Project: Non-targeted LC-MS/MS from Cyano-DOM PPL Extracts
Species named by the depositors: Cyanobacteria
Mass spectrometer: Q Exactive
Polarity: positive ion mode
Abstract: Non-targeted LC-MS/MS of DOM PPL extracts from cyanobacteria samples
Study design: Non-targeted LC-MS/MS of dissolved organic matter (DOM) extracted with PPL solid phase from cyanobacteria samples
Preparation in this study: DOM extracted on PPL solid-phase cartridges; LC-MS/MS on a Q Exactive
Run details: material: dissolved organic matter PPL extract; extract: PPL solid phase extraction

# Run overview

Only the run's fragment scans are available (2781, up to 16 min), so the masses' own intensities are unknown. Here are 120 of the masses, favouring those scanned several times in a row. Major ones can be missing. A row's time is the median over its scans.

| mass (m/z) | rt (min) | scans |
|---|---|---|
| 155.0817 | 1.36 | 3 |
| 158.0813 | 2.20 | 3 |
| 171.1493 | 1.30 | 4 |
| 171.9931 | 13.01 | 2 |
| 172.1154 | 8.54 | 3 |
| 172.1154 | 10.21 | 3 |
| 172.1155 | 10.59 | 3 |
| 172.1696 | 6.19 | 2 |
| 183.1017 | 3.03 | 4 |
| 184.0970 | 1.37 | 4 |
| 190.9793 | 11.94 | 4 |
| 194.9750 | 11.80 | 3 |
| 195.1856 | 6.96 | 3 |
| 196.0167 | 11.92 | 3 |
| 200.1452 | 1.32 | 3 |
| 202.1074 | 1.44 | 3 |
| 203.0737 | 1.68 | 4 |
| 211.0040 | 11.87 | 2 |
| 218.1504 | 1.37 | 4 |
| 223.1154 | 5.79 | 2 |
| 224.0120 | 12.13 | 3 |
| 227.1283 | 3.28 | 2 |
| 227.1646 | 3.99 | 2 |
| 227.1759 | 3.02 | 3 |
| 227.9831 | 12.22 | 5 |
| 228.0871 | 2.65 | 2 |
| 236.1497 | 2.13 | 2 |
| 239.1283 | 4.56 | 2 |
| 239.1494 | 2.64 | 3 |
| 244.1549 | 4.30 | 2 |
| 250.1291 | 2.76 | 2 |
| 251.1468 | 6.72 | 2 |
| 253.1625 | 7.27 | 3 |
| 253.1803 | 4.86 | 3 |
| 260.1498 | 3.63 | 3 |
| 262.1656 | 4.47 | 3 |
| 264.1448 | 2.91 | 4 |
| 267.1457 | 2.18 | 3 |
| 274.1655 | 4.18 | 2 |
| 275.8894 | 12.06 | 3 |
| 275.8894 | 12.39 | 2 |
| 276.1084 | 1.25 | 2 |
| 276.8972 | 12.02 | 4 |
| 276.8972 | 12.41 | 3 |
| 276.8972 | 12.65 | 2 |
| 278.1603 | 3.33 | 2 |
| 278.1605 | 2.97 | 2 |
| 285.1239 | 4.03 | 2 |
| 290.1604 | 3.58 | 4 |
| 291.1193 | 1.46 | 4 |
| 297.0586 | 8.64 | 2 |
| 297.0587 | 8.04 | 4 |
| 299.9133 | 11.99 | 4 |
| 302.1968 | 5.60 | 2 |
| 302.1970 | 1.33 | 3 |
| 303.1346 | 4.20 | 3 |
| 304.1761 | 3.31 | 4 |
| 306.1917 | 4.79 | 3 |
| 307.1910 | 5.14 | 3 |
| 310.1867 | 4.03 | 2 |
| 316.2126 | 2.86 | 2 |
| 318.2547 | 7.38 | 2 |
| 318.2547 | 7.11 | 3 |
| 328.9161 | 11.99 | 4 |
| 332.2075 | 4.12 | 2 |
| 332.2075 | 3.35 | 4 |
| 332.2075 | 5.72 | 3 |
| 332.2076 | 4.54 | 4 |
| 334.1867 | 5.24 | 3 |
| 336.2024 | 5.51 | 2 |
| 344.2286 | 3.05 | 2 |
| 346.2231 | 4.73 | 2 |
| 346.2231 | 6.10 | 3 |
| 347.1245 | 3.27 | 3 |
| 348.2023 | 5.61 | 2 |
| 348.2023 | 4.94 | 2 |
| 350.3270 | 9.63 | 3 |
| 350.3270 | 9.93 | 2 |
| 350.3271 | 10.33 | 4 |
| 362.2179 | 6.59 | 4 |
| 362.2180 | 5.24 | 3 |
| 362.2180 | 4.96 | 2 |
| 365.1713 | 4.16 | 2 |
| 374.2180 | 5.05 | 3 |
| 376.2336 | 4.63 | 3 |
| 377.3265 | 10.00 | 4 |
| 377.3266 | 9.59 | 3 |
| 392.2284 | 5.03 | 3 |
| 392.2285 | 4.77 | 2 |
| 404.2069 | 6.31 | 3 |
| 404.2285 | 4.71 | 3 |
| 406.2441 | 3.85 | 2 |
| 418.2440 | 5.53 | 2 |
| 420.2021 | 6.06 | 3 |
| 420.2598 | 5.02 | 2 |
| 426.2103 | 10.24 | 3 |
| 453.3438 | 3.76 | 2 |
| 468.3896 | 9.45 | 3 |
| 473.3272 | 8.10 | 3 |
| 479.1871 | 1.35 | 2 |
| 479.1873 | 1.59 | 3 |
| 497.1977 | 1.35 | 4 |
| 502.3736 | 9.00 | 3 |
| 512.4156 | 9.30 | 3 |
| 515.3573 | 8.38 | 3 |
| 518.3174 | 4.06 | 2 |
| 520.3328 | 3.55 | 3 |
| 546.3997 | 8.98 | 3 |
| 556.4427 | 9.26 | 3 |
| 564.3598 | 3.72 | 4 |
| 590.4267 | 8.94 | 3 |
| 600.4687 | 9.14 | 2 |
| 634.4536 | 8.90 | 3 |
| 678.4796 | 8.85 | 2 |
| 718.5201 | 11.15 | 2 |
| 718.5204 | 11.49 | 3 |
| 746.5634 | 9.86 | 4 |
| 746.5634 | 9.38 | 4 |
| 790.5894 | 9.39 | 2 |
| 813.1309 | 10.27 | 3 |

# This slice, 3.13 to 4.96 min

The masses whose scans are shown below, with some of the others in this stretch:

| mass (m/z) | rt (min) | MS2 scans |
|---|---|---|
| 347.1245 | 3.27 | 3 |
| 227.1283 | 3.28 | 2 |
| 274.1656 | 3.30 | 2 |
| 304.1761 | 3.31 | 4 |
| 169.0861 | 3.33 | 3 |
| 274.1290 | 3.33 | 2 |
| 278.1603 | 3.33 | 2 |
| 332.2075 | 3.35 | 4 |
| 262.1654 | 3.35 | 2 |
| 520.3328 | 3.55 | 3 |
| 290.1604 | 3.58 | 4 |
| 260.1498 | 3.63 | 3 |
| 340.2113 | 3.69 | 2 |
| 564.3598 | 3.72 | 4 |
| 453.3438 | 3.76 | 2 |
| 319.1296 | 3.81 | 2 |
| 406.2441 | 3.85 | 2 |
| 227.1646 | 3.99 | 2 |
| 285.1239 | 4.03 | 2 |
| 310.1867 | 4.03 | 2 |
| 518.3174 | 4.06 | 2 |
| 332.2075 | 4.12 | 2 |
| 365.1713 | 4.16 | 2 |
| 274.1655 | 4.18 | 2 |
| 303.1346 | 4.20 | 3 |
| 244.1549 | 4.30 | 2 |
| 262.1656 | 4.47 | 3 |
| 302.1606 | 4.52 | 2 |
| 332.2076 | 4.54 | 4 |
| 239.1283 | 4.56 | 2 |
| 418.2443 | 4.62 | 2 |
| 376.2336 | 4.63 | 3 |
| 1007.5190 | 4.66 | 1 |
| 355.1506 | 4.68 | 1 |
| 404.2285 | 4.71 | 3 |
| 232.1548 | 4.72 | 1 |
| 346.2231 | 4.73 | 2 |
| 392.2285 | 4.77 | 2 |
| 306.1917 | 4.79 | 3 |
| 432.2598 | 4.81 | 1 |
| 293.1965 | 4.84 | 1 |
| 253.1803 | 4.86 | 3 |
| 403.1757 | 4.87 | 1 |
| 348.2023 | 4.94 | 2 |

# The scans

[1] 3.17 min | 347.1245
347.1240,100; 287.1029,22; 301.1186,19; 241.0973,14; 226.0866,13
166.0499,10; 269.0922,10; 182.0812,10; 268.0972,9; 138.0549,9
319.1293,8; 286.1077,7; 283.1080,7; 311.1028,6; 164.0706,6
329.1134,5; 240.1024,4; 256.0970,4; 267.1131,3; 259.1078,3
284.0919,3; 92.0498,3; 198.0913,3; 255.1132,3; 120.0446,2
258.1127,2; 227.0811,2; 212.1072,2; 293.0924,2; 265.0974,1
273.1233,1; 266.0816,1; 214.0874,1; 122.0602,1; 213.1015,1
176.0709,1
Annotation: Ion formula C17H19N2O6+; adduct and structure open.
Peak assignments:
  347.1240 C17H19N2O6+ precursor
  329.1134 C17H17N2O5+ loss of H2O
  319.1293 C16H19N2O5+ loss of CO
  311.1028 C17H15N2O4+ loss of 2 H2O
  301.1186 C16H17N2O4+ loss of CH2O2
  293.0924 C17H13N2O3+ loss of 3 H2O
  287.1029 C15H15N2O4+ loss of C2H4O2
  286.1077 C16H16NO4+ loss of CH3NO2
  284.0919 C16H14NO4+ loss of CH5NO2
  283.1080 C16H15N2O3+ loss of CH2O2 + H2O
  273.1233 C15H17N2O3+ loss of C2H2O3
  269.0922 C15H13N2O3+ loss of C2H6O3
  268.0972 C16H14NO3+ loss of CH5NO3
  267.1131 C16H15N2O2+ loss of CH4O4
  266.0816 C16H12NO3+
  265.0974 C16H13N2O2+
  259.1078 C14H15N2O3+ loss of C3H4O3
  258.1127 C15H16NO3+ loss of C2H3NO3
  256.0970 C15H14NO3+ loss of C2H5NO3
  255.1132 C15H15N2O2+ loss of C2H4O4
  241.0973 C14H13N2O2+
  240.1024 C15H14NO2+
  227.0811 C13H11N2O2+
  226.0866 C14H12NO2+
  214.0874 C13H12NO2+
  213.1015 C13H13N2O+
  212.1072 C14H14NO+
  198.0913 C13H12NO+
  182.0812 C9H12NO3+
  176.0709 C10H10NO2+
  166.0499 C8H8NO3+
  164.0706 C9H10NO2+
  138.0549 C7H8NO2+
  122.0602 C7H8NO+
  120.0446 C7H6NO+
  92.0498 C6H6N+

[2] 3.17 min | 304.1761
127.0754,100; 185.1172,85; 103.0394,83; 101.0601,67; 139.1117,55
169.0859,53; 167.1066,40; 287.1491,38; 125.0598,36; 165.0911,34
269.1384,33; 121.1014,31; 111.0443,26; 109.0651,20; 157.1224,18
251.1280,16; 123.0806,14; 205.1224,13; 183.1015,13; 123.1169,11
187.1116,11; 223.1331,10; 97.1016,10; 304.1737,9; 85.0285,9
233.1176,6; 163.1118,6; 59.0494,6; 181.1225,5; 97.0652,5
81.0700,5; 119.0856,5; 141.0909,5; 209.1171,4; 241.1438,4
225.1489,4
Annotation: Likely formula C14H22O6 ([M+NH4]+, ion C14H26NO6+).
Peak assignments:
  304.1737 C14H26NO6+ precursor
  287.1491 C14H23O6+ loss of NH3
  269.1384 C14H21O5+ loss of H2O + NH3
  251.1280 C14H19O4+ loss of 2 H2O + NH3
  241.1438 C13H21O4+ loss of CH5NO2
  233.1176 C14H17O3+
  225.1489 C13H21O3+ loss of CH5NO3
  223.1331 C13H19O3+
  209.1171 C12H17O3+
  205.1224 C13H17O2+
  187.1116 C13H15O+
  185.1172 C10H17O3+
  183.1015 C10H15O3+
  181.1225 C11H17O2+
  169.0859 C9H13O3+
  167.1066 C10H15O2+
  165.0911 C10H13O2+
  163.1118 C11H15O+
  157.1224 C9H17O2+
  141.0909 C8H13O2+
  139.1117 C9H15O+
  127.0754 C7H11O2+
  125.0598 C7H9O2+
  123.1169 C9H15+
  123.0806 C8H11O+
  121.1014 C9H13+
  119.0856 C9H11+
  111.0443 C6H7O2+
  109.0651 C7H9O+
  103.0394 C4H7O3+
  101.0601 C5H9O2+
  97.1016 C7H13+
  97.0652 C6H9O+
  85.0285 C4H5O2+
  81.0700 C6H9+
  59.0494 C3H7O+

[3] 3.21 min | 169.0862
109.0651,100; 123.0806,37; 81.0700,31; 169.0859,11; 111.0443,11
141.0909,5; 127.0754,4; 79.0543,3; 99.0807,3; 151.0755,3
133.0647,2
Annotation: Ion formula C9H13O3+; adduct and structure open.
Peak assignments:
  169.0859 C9H13O3+ precursor
  141.0909 C8H13O2+ loss of CO
  123.0806 C8H11O+ loss of CH2O2
  111.0443 C6H7O2+ loss of C3H6O
  109.0651 C7H9O+ loss of C2H4O2
  81.0700 C6H9+ loss of C3H4O3

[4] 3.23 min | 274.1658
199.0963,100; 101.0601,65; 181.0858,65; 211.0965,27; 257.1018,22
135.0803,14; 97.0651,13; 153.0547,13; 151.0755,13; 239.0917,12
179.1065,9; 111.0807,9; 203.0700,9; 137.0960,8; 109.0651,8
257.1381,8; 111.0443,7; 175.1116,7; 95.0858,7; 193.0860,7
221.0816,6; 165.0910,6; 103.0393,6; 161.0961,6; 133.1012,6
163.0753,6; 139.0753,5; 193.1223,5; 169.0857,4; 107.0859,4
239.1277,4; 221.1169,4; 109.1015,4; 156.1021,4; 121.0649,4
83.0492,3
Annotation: Likely formula C13H20O5 ([M+NH4]+, ion C13H24NO5+).
Peak assignments:
  257.1381 C13H21O5+ loss of NH3
  239.1277 C13H19O4+ loss of H2O + NH3
  221.1169 C13H17O3+ loss of 2 H2O + NH3
  211.0965 C11H15O4+
  199.0963 C10H15O4+ loss of C3H9NO
  193.1223 C12H17O2+
  193.0860 C11H13O3+
  181.0858 C10H13O3+
  179.1065 C11H15O2+
  175.1116 C12H15O+
  169.0857 C9H13O3+
  165.0910 C10H13O2+
  163.0753 C10H11O2+
  161.0961 C11H13O+
  139.0753 C8H11O2+
  137.0960 C9H13O+
  135.0803 C9H11O+
  133.1012 C10H13+
  111.0807 C7H11O+
  111.0443 C6H7O2+
  109.0651 C7H9O+
  107.0859 C8H11+
  103.0393 C4H7O3+
  101.0601 C5H9O2+
  97.0651 C6H9O+
  95.0858 C7H11+

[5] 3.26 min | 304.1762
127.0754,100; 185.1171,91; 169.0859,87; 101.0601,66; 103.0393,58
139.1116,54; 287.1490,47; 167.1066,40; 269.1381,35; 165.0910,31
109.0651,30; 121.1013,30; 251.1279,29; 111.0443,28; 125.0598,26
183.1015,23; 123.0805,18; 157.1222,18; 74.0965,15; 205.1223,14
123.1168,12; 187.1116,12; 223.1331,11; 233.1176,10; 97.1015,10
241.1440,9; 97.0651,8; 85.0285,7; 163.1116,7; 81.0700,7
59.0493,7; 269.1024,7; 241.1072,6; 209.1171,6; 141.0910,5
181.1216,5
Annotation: Ion formula C14H26NO6+; adduct and structure open.
Peak assignments:
  287.1490 C14H23O6+ loss of NH3
  269.1381 C14H21O5+ loss of H2O + NH3
  251.1279 C14H19O4+ loss of 2 H2O + NH3
  241.1440 C13H21O4+ loss of CH5NO2
  241.1072 C12H17O5+
  233.1176 C14H17O3+
  223.1331 C13H19O3+
  209.1171 C12H17O3+
  205.1223 C13H17O2+
  187.1116 C13H15O+
  185.1171 C10H17O3+
  183.1015 C10H15O3+
  181.1216 C11H17O2+
  169.0859 C9H13O3+
  167.1066 C10H15O2+
  165.0910 C10H13O2+
  163.1116 C11H15O+
  157.1222 C9H17O2+
  141.0910 C8H13O2+
  139.1116 C9H15O+
  127.0754 C7H11O2+
  125.0598 C7H9O2+
  123.1168 C9H15+
  123.0805 C8H11O+
  121.1013 C9H13+
  111.0443 C6H7O2+
  109.0651 C7H9O+
  103.0393 C4H7O3+
  101.0601 C5H9O2+
  97.1015 C7H13+
  97.0651 C6H9O+
  85.0285 C4H5O2+
  81.0700 C6H9+
  59.0493 C3H7O+

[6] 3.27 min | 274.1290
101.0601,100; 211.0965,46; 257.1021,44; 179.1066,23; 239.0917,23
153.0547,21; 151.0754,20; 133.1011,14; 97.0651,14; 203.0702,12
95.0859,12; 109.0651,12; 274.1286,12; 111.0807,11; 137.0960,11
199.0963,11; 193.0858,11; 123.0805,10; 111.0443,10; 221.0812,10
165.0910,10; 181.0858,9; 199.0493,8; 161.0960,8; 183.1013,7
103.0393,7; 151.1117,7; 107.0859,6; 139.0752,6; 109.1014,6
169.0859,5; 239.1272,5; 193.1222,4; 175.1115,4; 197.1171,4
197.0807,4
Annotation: Likely formula C12H16O6 ([M+NH4]+, ion C12H20NO6+).
Peak assignments:
  274.1286 C12H20NO6+ precursor
  257.1021 C12H17O6+ loss of NH3
  239.0917 C12H15O5+ loss of H2O + NH3
  221.0812 C12H13O4+ loss of 2 H2O + NH3
  211.0965 C11H15O4+ loss of CH5NO2
  203.0702 C12H11O3+
  199.0963 C10H15O4+ loss of C2H5NO2
  197.1171 C11H17O3+ loss of CH3NO3
  197.0807 C10H13O4+ loss of C2H7NO2
  193.0858 C11H13O3+
  183.1013 C10H15O3+ loss of C2H5NO3
  181.0858 C10H13O3+ loss of C2H7NO3
  179.1066 C11H15O2+ loss of CH5NO4
  169.0859 C9H13O3+
  165.0910 C10H13O2+
  161.0960 C11H13O+
  153.0547 C8H9O3+
  151.1117 C10H15O+
  151.0754 C9H11O2+
  139.0752 C8H11O2+
  137.0960 C9H13O+
  133.1011 C10H13+
  123.0805 C8H11O+
  111.0807 C7H11O+
  111.0443 C6H7O2+
  109.1014 C8H13+
  109.0651 C7H9O+
  107.0859 C8H11+
  103.0393 C4H7O3+
  101.0601 C5H9O2+
  97.0651 C6H9O+
  95.0859 C7H11+

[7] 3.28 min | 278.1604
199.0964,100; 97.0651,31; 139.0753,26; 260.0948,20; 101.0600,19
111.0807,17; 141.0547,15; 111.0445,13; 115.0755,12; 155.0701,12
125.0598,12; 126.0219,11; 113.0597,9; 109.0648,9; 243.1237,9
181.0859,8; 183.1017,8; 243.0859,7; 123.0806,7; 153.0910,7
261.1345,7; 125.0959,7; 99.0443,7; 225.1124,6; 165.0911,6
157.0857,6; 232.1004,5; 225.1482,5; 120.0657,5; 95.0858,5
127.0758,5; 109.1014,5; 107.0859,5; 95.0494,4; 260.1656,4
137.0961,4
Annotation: Likely formula C12H20O6 ([M+NH4]+, ion C12H24NO6+).
Peak assignments:
  261.1345 C12H21O6+ loss of NH3
  243.1237 C12H19O5+ loss of H2O + NH3
  225.1124 C12H17O4+ loss of 2 H2O + NH3
  199.0964 C10H15O4+
  183.1017 C10H15O3+
  181.0859 C10H13O3+
  165.0911 C10H13O2+
  157.0857 C8H13O3+
  153.0910 C9H13O2+
  141.0547 C7H9O3+
  139.0753 C8H11O2+
  137.0961 C9H13O+
  127.0758 C7H11O2+
  125.0959 C8H13O+
  125.0598 C7H9O2+
  123.0806 C8H11O+
  115.0755 C6H11O2+
  113.0597 C6H9O2+
  111.0807 C7H11O+
  111.0445 C6H7O2+
  109.1014 C8H13+
  109.0648 C7H9O+
  107.0859 C8H11+
  101.0600 C5H9O2+
  99.0443 C5H7O2+
  97.0651 C6H9O+
  95.0858 C7H11+
  95.0494 C6H7O+

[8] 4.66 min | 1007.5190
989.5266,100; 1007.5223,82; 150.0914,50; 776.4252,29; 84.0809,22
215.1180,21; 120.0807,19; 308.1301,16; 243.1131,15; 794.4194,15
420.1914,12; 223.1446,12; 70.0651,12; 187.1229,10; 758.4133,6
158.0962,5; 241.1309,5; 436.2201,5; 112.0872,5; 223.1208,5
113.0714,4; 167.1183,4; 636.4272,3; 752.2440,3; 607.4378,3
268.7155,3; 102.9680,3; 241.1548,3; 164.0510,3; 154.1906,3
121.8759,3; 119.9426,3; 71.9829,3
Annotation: Best ion formula, uncertain: C49H71N10O13+.
Peak assignments:
  1007.5223 C49H71N10O13+ precursor
  243.1131 C14H15N2O2+
  223.1446 C12H19N2O2+
  215.1180 C13H15N2O+
  187.1229 C12H15N2+
  167.1183 C9H15N2O+
  158.0962 C11H12N+
  150.0914 C9H12NO+
  120.0807 C8H10N+
  113.0714 C5H9N2O+
  112.0872 C5H10N3+
  84.0809 C5H10N+
  70.0651 C4H8N+

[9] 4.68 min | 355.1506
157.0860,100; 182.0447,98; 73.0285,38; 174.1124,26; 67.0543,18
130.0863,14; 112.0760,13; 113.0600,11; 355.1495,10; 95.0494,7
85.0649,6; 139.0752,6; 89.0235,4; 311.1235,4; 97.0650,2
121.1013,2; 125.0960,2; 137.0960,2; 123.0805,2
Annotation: Best ion formula, uncertain: C19H24NaO5+. This ion alone may not settle the call.
Peak assignments:
  355.1495 C19H24NaO5+ precursor
  157.0860 C8H13O3+
  139.0752 C8H11O2+
  113.0600 C6H9O2+
  95.0494 C6H7O+
  85.0649 C5H9O+
  73.0285 C3H5O2+
  67.0543 C5H7+

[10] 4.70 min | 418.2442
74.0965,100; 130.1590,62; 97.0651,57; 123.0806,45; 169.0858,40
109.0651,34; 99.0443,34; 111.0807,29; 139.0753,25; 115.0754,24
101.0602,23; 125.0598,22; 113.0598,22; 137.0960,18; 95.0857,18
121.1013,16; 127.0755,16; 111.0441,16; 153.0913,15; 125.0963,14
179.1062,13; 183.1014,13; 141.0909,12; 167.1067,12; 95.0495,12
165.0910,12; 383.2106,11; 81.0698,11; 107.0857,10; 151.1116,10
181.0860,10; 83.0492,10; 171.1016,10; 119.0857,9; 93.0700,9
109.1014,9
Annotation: Best ion formula, uncertain: C20H36NO8+.
Peak assignments:
  183.1014 C10H15O3+
  181.0860 C10H13O3+
  179.1062 C11H15O2+
  171.1016 C9H15O3+
  169.0858 C9H13O3+
  167.1067 C10H15O2+
  165.0910 C10H13O2+
  153.0913 C9H13O2+
  151.1116 C10H15O+
  141.0909 C8H13O2+
  139.0753 C8H11O2+
  137.0960 C9H13O+
  127.0755 C7H11O2+
  125.0963 C8H13O+
  125.0598 C7H9O2+
  123.0806 C8H11O+
  121.1013 C9H13+
  119.0857 C9H11+
  115.0754 C6H11O2+
  113.0598 C6H9O2+
  111.0807 C7H11O+
  111.0441 C6H7O2+
  109.1014 C8H13+
  109.0651 C7H9O+
  107.0857 C8H11+
  101.0602 C5H9O2+
  99.0443 C5H7O2+
  97.0651 C6H9O+
  95.0857 C7H11+
  95.0495 C6H7O+
  93.0700 C7H9+
  83.0492 C5H7O+
  81.0698 C6H9+

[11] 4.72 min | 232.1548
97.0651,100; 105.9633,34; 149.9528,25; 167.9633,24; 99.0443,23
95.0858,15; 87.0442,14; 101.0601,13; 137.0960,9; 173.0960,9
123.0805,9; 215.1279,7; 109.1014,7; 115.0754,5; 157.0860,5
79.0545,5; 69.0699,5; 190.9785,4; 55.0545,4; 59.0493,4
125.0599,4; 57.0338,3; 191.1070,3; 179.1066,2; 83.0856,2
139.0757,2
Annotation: Likely formula C11H18O4 ([M+NH4]+, ion C11H22NO4+).
Peak assignments:
  215.1279 C11H19O4+ loss of NH3
  157.0860 C8H13O3+ loss of C3H9NO
  137.0960 C9H13O+
  123.0805 C8H11O+
  115.0754 C6H11O2+
  109.1014 C8H13+
  101.0601 C5H9O2+
  99.0443 C5H7O2+
  97.0651 C6H9O+
  95.0858 C7H11+
  87.0442 C4H7O2+
  79.0545 C6H7+
  69.0699 C5H9+
  59.0493 C3H7O+
  55.0545 C4H7+

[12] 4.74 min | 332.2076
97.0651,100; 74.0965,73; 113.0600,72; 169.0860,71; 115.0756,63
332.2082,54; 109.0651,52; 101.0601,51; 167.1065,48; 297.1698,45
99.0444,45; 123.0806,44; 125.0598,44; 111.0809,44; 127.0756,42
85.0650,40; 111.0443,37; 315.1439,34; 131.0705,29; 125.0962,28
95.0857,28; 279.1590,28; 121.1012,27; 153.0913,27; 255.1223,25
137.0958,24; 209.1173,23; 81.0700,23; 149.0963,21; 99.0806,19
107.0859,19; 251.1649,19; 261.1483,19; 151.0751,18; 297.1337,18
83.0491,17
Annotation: Best ion formula, uncertain: C16H30NO6+.
Peak assignments:
  332.2082 C16H30NO6+ precursor
  297.1698 C16H25O5+ loss of H2O + NH3
  279.1590 C16H23O4+ loss of 2 H2O + NH3
  261.1483 C16H21O3+
  255.1223 C13H19O5+
  251.1649 C15H23O3+
  169.0860 C9H13O3+
  167.1065 C10H15O2+
  153.0913 C9H13O2+
  151.0751 C9H11O2+
  149.0963 C10H13O+
  137.0958 C9H13O+
  131.0705 C6H11O3+
  127.0756 C7H11O2+
  125.0962 C8H13O+
  125.0598 C7H9O2+
  123.0806 C8H11O+
  121.1012 C9H13+
  115.0756 C6H11O2+
  113.0600 C6H9O2+
  111.0809 C7H11O+
  111.0443 C6H7O2+
  109.0651 C7H9O+
  107.0859 C8H11+
  101.0601 C5H9O2+
  99.0806 C6H11O+
  99.0444 C5H7O2+
  97.0651 C6H9O+
  95.0857 C7H11+
  85.0650 C5H9O+
  83.0491 C5H7O+
  81.0700 C6H9+

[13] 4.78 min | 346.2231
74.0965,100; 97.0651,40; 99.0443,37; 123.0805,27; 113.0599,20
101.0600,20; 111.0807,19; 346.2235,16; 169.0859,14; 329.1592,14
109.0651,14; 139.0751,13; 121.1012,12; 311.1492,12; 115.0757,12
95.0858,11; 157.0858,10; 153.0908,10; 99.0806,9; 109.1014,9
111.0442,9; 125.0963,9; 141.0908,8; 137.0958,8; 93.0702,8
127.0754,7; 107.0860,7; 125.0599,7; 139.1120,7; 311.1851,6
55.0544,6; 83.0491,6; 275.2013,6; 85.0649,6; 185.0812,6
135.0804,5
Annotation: Best ion formula, uncertain: C17H32NO6+. This scan alone may not settle the call.
Peak assignments:
  346.2235 C17H32NO6+ precursor
  311.1851 C17H27O5+ loss of H2O + NH3
  185.0812 C9H13O4+
  169.0859 C9H13O3+
  157.0858 C8H13O3+
  153.0908 C9H13O2+
  141.0908 C8H13O2+
  139.1120 C9H15O+
  139.0751 C8H11O2+
  137.0958 C9H13O+
  135.0804 C9H11O+
  127.0754 C7H11O2+
  125.0963 C8H13O+
  125.0599 C7H9O2+
  123.0805 C8H11O+
  121.1012 C9H13+
  115.0757 C6H11O2+
  113.0599 C6H9O2+
  111.0807 C7H11O+
  111.0442 C6H7O2+
  109.1014 C8H13+
  109.0651 C7H9O+
  107.0860 C8H11+
  101.0600 C5H9O2+
  99.0806 C6H11O+
  99.0443 C5H7O2+
  97.0651 C6H9O+
  95.0858 C7H11+
  93.0702 C7H9+
  85.0649 C5H9O+
  83.0491 C5H7O+
  55.0544 C4H7+

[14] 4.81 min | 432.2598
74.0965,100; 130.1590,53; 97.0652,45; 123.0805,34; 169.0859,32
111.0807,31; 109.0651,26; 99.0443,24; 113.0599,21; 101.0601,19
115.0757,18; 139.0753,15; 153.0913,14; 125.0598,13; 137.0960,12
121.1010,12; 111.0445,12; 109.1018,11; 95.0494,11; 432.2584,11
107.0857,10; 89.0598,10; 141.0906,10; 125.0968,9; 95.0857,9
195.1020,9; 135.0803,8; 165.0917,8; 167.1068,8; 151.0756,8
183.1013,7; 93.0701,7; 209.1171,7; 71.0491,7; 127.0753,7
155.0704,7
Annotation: Best ion formula, uncertain: C21H38NO8+.
Peak assignments:
  432.2584 C21H38NO8+ precursor
  209.1171 C12H17O3+
  195.1020 C11H15O3+
  183.1013 C10H15O3+
  169.0859 C9H13O3+
  167.1068 C10H15O2+
  165.0917 C10H13O2+
  155.0704 C8H11O3+
  153.0913 C9H13O2+
  151.0756 C9H11O2+
  141.0906 C8H13O2+
  139.0753 C8H11O2+
  137.0960 C9H13O+
  135.0803 C9H11O+
  127.0753 C7H11O2+
  125.0968 C8H13O+
  125.0598 C7H9O2+
  123.0805 C8H11O+
  121.1010 C9H13+
  115.0757 C6H11O2+
  113.0599 C6H9O2+
  111.0807 C7H11O+
  111.0445 C6H7O2+
  109.1018 C8H13+
  109.0651 C7H9O+
  107.0857 C8H11+
  101.0601 C5H9O2+
  99.0443 C5H7O2+
  97.0652 C6H9O+
  95.0857 C7H11+
  95.0494 C6H7O+
  93.0701 C7H9+
  89.0598 C4H9O2+
  71.0491 C4H7O+

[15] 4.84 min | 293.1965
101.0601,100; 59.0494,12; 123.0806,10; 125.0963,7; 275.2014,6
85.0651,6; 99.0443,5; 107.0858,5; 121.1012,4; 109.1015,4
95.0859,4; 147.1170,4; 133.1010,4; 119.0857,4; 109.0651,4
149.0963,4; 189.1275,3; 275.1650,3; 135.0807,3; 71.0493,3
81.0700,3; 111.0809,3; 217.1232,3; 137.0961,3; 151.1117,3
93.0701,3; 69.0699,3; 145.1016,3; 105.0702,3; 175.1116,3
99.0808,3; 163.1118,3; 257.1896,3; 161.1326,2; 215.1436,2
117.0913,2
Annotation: Tentative formulas, best first: C14H29O6+, score 0.52. Top candidate: [M+H]+ of C14H28O6. Under C14H29O6+: fragment formulas: 147.1170 C11H15+, 133.1010 C10H13+, 125.0963 C8H13O+, 123.0806 C8H11O+, 121.1012 C9H13+, 109.1015 C8H13+, 107.0858 C8H11+, 101.0601 C5H9O2+, 99.0443 C5H7O2+, 95.0859 C7H11+, 85.0651 C5H9O+, 59.0494 C3H7O+.

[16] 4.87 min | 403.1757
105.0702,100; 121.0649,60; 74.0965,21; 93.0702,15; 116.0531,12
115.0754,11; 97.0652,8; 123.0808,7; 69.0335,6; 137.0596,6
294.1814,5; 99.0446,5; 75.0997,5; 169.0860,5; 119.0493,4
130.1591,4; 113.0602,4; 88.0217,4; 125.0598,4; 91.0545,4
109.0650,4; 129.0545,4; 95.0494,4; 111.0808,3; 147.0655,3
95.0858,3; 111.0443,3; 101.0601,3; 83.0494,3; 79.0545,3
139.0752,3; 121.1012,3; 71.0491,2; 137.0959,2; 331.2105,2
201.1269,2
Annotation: Likely formula C22H26O7 ([M+H]+, ion C22H27O7+).
Peak assignments:
  169.0860 C9H13O3+
  137.0596 C8H9O2+
  123.0808 C8H11O+
  121.0649 C8H9O+
  119.0493 C8H7O+
  115.0754 C6H11O2+
  113.0602 C6H9O2+
  105.0702 C8H9+
  99.0446 C5H7O2+
  97.0652 C6H9O+
  93.0702 C7H9+
  69.0335 C4H5O+

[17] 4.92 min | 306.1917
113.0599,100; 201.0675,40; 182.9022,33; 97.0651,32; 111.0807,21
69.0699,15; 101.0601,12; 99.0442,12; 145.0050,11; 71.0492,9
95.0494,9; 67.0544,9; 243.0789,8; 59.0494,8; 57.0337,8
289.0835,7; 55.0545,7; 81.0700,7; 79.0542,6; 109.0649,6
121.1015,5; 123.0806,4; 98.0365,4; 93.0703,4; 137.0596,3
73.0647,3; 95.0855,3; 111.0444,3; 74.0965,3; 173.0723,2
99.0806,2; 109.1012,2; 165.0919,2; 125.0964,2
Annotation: Likely formula C14H24O6 ([M+NH4]+, ion C14H28NO6+).
Peak assignments:
  123.0806 C8H11O+
  121.1015 C9H13+
  113.0599 C6H9O2+
  111.0807 C7H11O+
  109.0649 C7H9O+
  101.0601 C5H9O2+
  99.0442 C5H7O2+
  97.0651 C6H9O+
  95.0494 C6H7O+
  81.0700 C6H9+
  79.0542 C6H7+
  71.0492 C4H7O+
  69.0699 C5H9+
  67.0544 C5H7+
  59.0494 C3H7O+
  57.0337 C3H5O+
  55.0545 C4H7+

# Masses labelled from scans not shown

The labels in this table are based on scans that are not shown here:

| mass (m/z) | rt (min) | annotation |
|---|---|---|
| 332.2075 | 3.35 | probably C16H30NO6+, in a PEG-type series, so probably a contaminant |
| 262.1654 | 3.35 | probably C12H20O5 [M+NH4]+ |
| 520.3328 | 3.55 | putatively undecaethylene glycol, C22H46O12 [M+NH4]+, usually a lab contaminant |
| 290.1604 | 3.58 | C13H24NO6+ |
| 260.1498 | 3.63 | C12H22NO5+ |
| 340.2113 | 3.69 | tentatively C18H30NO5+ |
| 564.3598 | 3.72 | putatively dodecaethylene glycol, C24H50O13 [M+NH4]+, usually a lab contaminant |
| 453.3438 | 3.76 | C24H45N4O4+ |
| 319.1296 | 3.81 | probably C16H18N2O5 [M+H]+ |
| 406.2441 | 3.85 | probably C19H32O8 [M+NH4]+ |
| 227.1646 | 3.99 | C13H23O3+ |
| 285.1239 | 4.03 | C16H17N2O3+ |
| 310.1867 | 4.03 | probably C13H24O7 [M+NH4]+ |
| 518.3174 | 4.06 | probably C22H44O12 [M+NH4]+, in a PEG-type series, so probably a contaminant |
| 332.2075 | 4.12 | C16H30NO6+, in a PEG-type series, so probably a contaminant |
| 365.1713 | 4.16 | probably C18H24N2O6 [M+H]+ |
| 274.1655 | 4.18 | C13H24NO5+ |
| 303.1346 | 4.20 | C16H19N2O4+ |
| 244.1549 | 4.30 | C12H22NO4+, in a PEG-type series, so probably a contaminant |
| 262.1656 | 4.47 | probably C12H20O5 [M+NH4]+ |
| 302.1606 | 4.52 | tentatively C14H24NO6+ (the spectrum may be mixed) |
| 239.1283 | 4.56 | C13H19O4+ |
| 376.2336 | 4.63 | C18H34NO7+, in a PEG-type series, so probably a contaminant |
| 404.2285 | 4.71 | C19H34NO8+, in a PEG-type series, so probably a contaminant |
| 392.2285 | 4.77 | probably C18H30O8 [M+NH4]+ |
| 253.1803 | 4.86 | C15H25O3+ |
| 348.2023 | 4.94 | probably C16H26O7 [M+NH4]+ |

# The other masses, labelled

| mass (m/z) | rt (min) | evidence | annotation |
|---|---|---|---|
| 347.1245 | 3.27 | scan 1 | C17H19N2O6+ |
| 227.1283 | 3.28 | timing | probably [M+H-H2O]+ of the molecule that gives 262.1654 (C12H20O5) |
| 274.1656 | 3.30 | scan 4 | probably C13H20O5 [M+NH4]+ |
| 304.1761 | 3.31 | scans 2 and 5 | probably C14H22O6 [M+NH4]+ |
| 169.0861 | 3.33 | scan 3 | C9H13O3+ |
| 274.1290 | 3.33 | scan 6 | probably C12H16O6 [M+NH4]+ |
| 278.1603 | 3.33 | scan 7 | probably C12H20O6 [M+NH4]+ |
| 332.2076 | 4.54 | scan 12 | tentatively C16H30NO6+, in a PEG-type series, so probably a contaminant |
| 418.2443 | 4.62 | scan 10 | tentatively C20H36NO8+ |
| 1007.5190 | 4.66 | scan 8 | tentatively C49H71N10O13+ |
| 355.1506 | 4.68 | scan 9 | tentatively C19H24NaO5+ |
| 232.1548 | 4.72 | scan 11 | probably C11H18O4 [M+NH4]+ |
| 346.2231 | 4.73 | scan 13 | tentatively C17H32NO6+ |
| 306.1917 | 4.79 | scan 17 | probably C14H24O6 [M+NH4]+ |
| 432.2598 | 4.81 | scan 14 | tentatively C21H38NO8+ |
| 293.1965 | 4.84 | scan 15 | unassigned |
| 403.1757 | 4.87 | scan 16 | probably C22H26O7 [M+H]+ |

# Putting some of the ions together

- At 3.35 min, 2 masses probably come from one molecule, C12H20O5: 262.1654 [M+NH4]+ and 227.1283 [M+H-H2O]+.